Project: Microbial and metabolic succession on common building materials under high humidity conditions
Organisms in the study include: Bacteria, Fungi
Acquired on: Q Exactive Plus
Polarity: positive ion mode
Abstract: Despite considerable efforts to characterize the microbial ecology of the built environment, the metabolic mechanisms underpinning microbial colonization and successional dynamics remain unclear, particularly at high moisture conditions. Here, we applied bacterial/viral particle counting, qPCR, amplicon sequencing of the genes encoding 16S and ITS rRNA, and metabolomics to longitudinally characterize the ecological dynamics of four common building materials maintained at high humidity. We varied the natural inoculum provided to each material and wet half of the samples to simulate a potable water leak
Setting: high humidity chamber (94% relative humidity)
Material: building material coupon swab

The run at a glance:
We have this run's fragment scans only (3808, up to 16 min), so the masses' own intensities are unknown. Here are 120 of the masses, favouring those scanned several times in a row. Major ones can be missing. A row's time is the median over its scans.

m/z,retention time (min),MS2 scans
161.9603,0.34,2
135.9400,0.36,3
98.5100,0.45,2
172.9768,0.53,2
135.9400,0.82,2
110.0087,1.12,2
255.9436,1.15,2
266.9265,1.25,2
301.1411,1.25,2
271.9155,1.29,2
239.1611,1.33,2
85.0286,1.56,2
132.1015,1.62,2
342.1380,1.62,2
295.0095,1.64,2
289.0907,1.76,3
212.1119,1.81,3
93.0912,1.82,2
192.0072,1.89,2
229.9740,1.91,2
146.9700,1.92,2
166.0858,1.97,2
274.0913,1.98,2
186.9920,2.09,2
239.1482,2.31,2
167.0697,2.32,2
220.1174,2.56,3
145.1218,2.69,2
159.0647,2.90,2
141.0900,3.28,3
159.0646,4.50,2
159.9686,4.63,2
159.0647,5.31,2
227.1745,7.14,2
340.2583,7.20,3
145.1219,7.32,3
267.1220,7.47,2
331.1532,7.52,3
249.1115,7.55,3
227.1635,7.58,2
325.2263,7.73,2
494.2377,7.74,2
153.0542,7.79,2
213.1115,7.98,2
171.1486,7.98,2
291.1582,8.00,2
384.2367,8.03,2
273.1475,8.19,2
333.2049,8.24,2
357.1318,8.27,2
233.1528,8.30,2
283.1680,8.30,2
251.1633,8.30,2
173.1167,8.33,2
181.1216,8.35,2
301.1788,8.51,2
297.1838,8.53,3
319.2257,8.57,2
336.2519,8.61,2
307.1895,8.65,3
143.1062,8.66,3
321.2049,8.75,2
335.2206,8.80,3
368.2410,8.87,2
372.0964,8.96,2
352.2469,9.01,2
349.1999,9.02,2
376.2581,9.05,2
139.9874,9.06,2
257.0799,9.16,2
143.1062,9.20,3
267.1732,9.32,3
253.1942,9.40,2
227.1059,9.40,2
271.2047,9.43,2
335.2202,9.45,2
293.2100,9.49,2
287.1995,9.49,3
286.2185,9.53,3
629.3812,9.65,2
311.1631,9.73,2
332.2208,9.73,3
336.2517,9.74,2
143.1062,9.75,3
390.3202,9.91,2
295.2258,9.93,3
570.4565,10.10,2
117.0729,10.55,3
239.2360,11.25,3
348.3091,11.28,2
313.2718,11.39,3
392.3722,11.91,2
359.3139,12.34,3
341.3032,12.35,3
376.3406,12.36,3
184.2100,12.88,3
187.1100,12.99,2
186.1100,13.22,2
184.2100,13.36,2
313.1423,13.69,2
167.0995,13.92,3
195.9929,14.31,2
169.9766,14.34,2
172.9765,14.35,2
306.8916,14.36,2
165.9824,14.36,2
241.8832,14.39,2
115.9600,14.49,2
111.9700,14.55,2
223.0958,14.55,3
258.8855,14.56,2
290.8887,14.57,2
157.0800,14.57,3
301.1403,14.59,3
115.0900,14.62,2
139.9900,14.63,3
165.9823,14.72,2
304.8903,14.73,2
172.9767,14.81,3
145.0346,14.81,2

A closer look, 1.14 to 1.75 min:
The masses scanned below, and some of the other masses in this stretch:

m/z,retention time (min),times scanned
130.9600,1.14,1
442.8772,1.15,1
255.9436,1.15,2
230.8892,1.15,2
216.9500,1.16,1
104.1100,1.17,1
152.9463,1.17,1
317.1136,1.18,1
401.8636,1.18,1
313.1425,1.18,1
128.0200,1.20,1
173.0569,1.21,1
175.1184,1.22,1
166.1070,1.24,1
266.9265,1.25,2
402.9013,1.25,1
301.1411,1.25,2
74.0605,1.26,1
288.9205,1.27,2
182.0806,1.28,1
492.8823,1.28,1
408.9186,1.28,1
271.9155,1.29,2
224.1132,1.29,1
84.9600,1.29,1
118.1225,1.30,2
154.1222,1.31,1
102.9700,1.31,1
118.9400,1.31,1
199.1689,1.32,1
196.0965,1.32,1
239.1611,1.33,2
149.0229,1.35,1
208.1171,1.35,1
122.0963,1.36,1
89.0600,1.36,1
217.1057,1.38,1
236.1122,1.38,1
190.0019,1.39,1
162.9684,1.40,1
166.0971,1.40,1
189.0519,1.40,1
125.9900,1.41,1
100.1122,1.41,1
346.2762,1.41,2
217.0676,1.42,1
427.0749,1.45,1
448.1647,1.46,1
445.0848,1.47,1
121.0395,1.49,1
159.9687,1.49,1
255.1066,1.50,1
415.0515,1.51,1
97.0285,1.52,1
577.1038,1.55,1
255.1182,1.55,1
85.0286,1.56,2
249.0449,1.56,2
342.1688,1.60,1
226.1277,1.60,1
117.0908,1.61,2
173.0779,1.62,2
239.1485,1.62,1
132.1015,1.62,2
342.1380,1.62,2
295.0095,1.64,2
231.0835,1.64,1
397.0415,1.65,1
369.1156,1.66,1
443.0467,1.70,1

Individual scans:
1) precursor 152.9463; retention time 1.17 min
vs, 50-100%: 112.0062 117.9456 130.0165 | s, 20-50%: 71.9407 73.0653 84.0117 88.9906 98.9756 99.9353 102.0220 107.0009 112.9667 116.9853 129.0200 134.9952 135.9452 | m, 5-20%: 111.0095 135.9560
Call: No formula scored well. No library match.

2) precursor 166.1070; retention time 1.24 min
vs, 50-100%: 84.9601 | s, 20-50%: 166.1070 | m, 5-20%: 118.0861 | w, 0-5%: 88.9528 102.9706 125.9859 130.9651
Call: Best ion formula, uncertain: C6H16NO4+. This spectrum alone may not be enough to confirm it. Some main peaks are unassigned, so the spectrum may be mixed.

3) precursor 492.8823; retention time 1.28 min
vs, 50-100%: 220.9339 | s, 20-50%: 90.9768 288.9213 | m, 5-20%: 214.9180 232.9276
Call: Reads as inorganic or metal-containing ion. Estimated probability 0.65.

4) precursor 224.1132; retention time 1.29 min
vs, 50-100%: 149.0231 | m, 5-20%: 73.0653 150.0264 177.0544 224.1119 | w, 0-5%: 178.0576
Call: Best ion formula, uncertain: C9H14N5O2+. Another ion of the same compound would help confirm this.

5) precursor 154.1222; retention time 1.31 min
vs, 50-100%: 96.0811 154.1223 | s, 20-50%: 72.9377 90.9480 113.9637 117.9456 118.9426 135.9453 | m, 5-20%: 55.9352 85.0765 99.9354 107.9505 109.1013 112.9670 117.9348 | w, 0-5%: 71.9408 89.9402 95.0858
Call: Composition C9H16NO+; not identified further. Some main peaks are unassigned, so the spectrum may be mixed.

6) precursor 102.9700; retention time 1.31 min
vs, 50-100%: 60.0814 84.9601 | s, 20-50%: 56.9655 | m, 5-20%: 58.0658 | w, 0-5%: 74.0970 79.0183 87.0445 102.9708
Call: Precursor loses H2O to 84.9601, CH2O2 to 56.9655. No formula scored well. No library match.

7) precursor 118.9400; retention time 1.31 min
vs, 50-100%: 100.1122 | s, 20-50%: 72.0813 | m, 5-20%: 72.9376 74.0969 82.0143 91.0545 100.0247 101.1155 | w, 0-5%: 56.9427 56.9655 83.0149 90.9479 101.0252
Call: No formula scored well. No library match.

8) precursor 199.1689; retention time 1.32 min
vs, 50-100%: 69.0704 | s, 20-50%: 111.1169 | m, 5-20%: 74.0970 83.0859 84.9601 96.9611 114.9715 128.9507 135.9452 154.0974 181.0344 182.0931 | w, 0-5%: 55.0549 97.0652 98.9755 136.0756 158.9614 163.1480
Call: Likely formula C12H22O2 ([M+H]+, ion C12H23O2+). This scan alone may not settle the call. Estimated probability 0.82.
Peaks:
55.0549: C4H7+
69.0704: C5H9+
83.0859: C6H11+
111.1169: C8H15+ (C4H8O2 lost)

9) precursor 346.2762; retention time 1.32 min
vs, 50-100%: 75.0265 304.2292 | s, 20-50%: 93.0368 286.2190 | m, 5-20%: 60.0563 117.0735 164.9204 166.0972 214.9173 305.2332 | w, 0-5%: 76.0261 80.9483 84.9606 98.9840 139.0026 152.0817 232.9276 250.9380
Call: Precursor loses C3H6 to 304.2292. Candidate ion formulas, none certain: C19H40NO2S+, score 0.22. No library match.

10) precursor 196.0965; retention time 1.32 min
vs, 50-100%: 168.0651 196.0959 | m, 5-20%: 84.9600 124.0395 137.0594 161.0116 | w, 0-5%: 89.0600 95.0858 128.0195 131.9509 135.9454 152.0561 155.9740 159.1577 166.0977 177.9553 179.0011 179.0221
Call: Likely formula C10H14NO3 ([M]+, ion C10H14NO3+). Estimated probability 0.85.
Ranked candidates for C10H14NO3 [M]+:
CCOC(=O)c1ccc[n+](CCO)c1 (in silico) (0.13)
CCOC(=O)c1cc[n+](CCO)cc1 (in silico) (0.07)
something else (0.80)
Peaks:
89.0600: C4H9O2+
124.0395: C6H6NO2+ (C4H8O lost)
137.0594: C8H9O2+ (C2H5NO lost)
168.0651: C8H10NO3+ (C2H4 lost)
196.0959: precursor

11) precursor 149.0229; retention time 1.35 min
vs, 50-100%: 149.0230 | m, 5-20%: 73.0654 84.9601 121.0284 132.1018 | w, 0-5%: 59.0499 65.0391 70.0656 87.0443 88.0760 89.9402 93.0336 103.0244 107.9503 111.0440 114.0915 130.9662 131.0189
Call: Precursor loses CO to 121.0284. Low-mass fragments fit 93.0336 C6H5O+, 87.0443 C4H7O2+, 70.0656 C4H8N+, 65.0391 C5H5+. No formula scored well. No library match.

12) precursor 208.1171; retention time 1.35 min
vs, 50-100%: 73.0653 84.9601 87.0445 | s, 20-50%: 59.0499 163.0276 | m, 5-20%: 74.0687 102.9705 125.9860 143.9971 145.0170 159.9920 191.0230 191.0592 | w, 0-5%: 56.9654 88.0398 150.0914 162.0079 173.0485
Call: Best ion formula, uncertain: C8H18NO5+.

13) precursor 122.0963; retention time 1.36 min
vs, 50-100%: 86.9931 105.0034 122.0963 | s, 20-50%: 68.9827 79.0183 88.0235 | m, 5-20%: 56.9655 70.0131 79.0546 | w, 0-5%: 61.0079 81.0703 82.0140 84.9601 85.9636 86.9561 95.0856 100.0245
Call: Best ion formula, uncertain: C8H12N+. This scan alone may not settle the call. Some main peaks are unassigned, so the spectrum may be mixed.

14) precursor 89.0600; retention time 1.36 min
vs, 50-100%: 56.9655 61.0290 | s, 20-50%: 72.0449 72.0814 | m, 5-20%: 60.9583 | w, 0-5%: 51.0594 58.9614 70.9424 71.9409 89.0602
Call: Composition C4H9O2+; not identified further. This scan alone may not settle the call. Some main peaks are unassigned, so the spectrum may be mixed.

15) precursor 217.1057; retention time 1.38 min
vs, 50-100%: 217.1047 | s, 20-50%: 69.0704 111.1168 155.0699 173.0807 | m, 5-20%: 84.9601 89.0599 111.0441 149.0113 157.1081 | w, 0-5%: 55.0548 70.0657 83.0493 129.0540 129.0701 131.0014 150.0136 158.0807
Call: Candidate ion formulas, none certain: C10H17O5+, score 0.88. If right, neutral C10H16O5, [M+H]+. If C10H17O5+: assigned product ions: 173.0807 C8H13O4+, 155.0699 C8H11O3+, 129.0540 C6H9O3+, 111.1168 C8H15+, 111.0441 C6H7O2+, 89.0599 C4H9O2+, 83.0493 C5H7O+, 69.0704 C5H9+, 55.0548 C4H7+. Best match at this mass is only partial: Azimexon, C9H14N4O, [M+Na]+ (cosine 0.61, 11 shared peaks).

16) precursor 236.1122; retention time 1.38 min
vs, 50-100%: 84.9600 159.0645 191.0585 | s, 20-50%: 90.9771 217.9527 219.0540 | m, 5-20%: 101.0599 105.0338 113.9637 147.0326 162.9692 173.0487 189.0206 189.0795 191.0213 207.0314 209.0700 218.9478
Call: Likely formula C9H14O6 ([M+NH4]+, ion C9H18NO6+). Some main peaks are unassigned, so the spectrum may be mixed.

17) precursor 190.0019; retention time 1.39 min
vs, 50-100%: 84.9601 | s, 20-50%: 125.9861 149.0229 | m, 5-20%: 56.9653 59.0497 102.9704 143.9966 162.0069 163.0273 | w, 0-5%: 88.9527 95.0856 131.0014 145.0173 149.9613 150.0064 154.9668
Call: Probably not a sample metabolite as such: calcium adduct ion, CaC4H8NO5+. Estimated probability 0.68.

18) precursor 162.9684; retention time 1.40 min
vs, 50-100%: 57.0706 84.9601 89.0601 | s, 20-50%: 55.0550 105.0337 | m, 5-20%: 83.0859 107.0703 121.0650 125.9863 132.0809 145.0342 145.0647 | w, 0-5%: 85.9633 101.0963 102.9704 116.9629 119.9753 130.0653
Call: No formula scored well. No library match.

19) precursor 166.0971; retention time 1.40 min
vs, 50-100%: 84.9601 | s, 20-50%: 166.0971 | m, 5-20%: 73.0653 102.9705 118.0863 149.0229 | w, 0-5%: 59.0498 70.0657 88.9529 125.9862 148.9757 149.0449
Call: Composition C8H12N3O+; not identified further. Another ion of the same compound would help confirm this. Some main peaks are unassigned, so the spectrum may be mixed.

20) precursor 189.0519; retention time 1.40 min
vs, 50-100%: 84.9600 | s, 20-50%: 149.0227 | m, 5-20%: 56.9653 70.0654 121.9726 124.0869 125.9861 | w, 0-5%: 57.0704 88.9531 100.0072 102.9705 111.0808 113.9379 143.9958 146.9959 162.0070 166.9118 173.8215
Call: Best ion formula, uncertain: C9H10NaO3+. Another ion of the same compound would help confirm this. Some main peaks are unassigned, so the spectrum may be mixed.

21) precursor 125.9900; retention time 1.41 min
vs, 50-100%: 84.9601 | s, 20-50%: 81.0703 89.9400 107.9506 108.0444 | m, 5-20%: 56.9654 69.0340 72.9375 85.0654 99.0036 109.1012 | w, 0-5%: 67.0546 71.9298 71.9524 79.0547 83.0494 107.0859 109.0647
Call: Reads as inorganic or metal-containing ion. This scan alone may not settle the call. Estimated probability 0.78.

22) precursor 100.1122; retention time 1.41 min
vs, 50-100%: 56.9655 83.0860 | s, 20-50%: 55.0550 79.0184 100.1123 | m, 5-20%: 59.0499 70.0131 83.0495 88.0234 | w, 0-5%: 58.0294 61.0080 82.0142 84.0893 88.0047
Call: Composition C6H14N+; not identified further.

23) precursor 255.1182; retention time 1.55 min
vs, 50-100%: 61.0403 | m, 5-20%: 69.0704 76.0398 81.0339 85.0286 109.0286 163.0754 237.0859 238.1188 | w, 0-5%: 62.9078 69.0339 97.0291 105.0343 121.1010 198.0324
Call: Best ion formula, uncertain: C8H19N2O7+. Another ion of the same compound would help confirm this. Estimated probability 0.61.
Peaks:
69.0704: C5H9+
76.0398: C2H6NO2+
81.0339: C5H5O+
85.0286: C4H5O2+
97.0291: C5H5O2+
109.0286: C6H5O2+

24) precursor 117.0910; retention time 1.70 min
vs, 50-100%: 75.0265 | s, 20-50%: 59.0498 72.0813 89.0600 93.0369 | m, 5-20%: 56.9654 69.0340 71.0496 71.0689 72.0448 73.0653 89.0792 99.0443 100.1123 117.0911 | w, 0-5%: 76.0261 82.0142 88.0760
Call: Likely formula C6H12O2 ([M+H]+, ion C6H13O2+). Some main peaks are unassigned, so the spectrum may be mixed.

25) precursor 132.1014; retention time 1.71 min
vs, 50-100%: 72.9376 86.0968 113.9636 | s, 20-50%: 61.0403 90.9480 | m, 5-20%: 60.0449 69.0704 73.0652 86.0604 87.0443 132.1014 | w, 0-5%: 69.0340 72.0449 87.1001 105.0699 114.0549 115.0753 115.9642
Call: Likely formula C6H13NO2 ([M+H]+, ion C6H14NO2+). Some main peaks are unassigned, so the spectrum may be mixed.

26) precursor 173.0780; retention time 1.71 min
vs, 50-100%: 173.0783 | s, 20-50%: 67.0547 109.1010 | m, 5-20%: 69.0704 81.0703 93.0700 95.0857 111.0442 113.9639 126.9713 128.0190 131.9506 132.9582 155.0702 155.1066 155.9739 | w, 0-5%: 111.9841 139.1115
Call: Best ion formula, uncertain: C6H14NaO4+. This scan alone may not settle the call.

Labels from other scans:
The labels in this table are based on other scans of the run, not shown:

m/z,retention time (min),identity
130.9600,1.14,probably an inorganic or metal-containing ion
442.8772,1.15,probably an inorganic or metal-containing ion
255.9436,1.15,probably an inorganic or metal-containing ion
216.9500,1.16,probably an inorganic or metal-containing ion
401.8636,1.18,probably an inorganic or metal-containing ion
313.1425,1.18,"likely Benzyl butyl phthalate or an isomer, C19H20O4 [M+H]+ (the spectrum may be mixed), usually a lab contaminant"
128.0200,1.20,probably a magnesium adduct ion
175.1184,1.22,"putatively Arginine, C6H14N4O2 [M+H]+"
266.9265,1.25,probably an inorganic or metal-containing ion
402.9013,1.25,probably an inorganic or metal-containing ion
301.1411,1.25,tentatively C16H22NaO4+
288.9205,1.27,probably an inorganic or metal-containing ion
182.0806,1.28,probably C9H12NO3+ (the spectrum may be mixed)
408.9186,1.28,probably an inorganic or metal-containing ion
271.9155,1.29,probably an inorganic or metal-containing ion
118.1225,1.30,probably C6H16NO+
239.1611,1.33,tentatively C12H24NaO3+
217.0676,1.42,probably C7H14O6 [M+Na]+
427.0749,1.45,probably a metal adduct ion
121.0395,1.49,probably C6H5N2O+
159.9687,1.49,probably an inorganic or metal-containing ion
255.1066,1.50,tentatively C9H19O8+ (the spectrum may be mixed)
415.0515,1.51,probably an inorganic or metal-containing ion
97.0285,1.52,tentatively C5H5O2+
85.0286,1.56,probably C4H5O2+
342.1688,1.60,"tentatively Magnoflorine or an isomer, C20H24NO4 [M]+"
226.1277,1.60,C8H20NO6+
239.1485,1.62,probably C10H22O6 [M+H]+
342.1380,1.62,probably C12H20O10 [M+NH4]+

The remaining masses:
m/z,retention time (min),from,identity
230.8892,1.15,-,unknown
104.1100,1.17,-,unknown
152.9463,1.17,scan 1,unknown
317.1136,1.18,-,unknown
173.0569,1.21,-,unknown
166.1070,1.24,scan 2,tentatively C6H16NO4+ (the spectrum may be mixed)
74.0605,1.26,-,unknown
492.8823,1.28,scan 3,probably an inorganic or metal-containing ion
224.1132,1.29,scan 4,tentatively C9H14N5O2+
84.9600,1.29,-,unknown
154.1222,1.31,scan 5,probably C9H16NO+ (the spectrum may be mixed)
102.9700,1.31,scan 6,unknown
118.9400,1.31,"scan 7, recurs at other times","unknown (perhaps background, or a peak's tail)"
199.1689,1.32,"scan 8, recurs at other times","probably C12H22O2 [M+H]+ (perhaps background, or a peak's tail)"
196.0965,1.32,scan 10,probably C10H14NO3 [M]+
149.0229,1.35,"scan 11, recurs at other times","unknown (perhaps background, or a peak's tail)"
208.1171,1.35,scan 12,tentatively C8H18NO5+
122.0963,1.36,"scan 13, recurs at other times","tentatively C8H12N+ (the spectrum may be mixed) (perhaps background, or a peak's tail)"
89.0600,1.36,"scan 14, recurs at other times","probably C4H9O2+ (the spectrum may be mixed) (perhaps background, or a peak's tail)"
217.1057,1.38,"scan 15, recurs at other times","unknown (perhaps background, or a peak's tail)"
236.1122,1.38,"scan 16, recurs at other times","probably C9H14O6 [M+NH4]+ (the spectrum may be mixed) (perhaps background, or a peak's tail)"
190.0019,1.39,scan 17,probably a calcium adduct ion
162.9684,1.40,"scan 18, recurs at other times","unknown (perhaps background, or a peak's tail)"
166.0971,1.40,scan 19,probably C8H12N3O+ (the spectrum may be mixed)
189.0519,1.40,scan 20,tentatively C9H10NaO3+ (the spectrum may be mixed)
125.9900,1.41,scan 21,probably an inorganic or metal-containing ion
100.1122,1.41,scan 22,probably C6H14N+
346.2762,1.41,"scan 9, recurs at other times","unknown (perhaps background, or a peak's tail)"
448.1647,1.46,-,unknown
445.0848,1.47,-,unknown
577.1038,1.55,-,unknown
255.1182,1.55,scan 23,tentatively C8H19N2O7+
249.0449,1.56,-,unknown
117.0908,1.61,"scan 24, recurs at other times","probably C6H12O2 [M+H]+ (the spectrum may be mixed) (perhaps background, or a peak's tail)"
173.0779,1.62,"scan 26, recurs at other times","tentatively C6H14NaO4+ (perhaps background, or a peak's tail)"
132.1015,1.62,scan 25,probably C6H13NO2 [M+H]+ (the spectrum may be mixed)
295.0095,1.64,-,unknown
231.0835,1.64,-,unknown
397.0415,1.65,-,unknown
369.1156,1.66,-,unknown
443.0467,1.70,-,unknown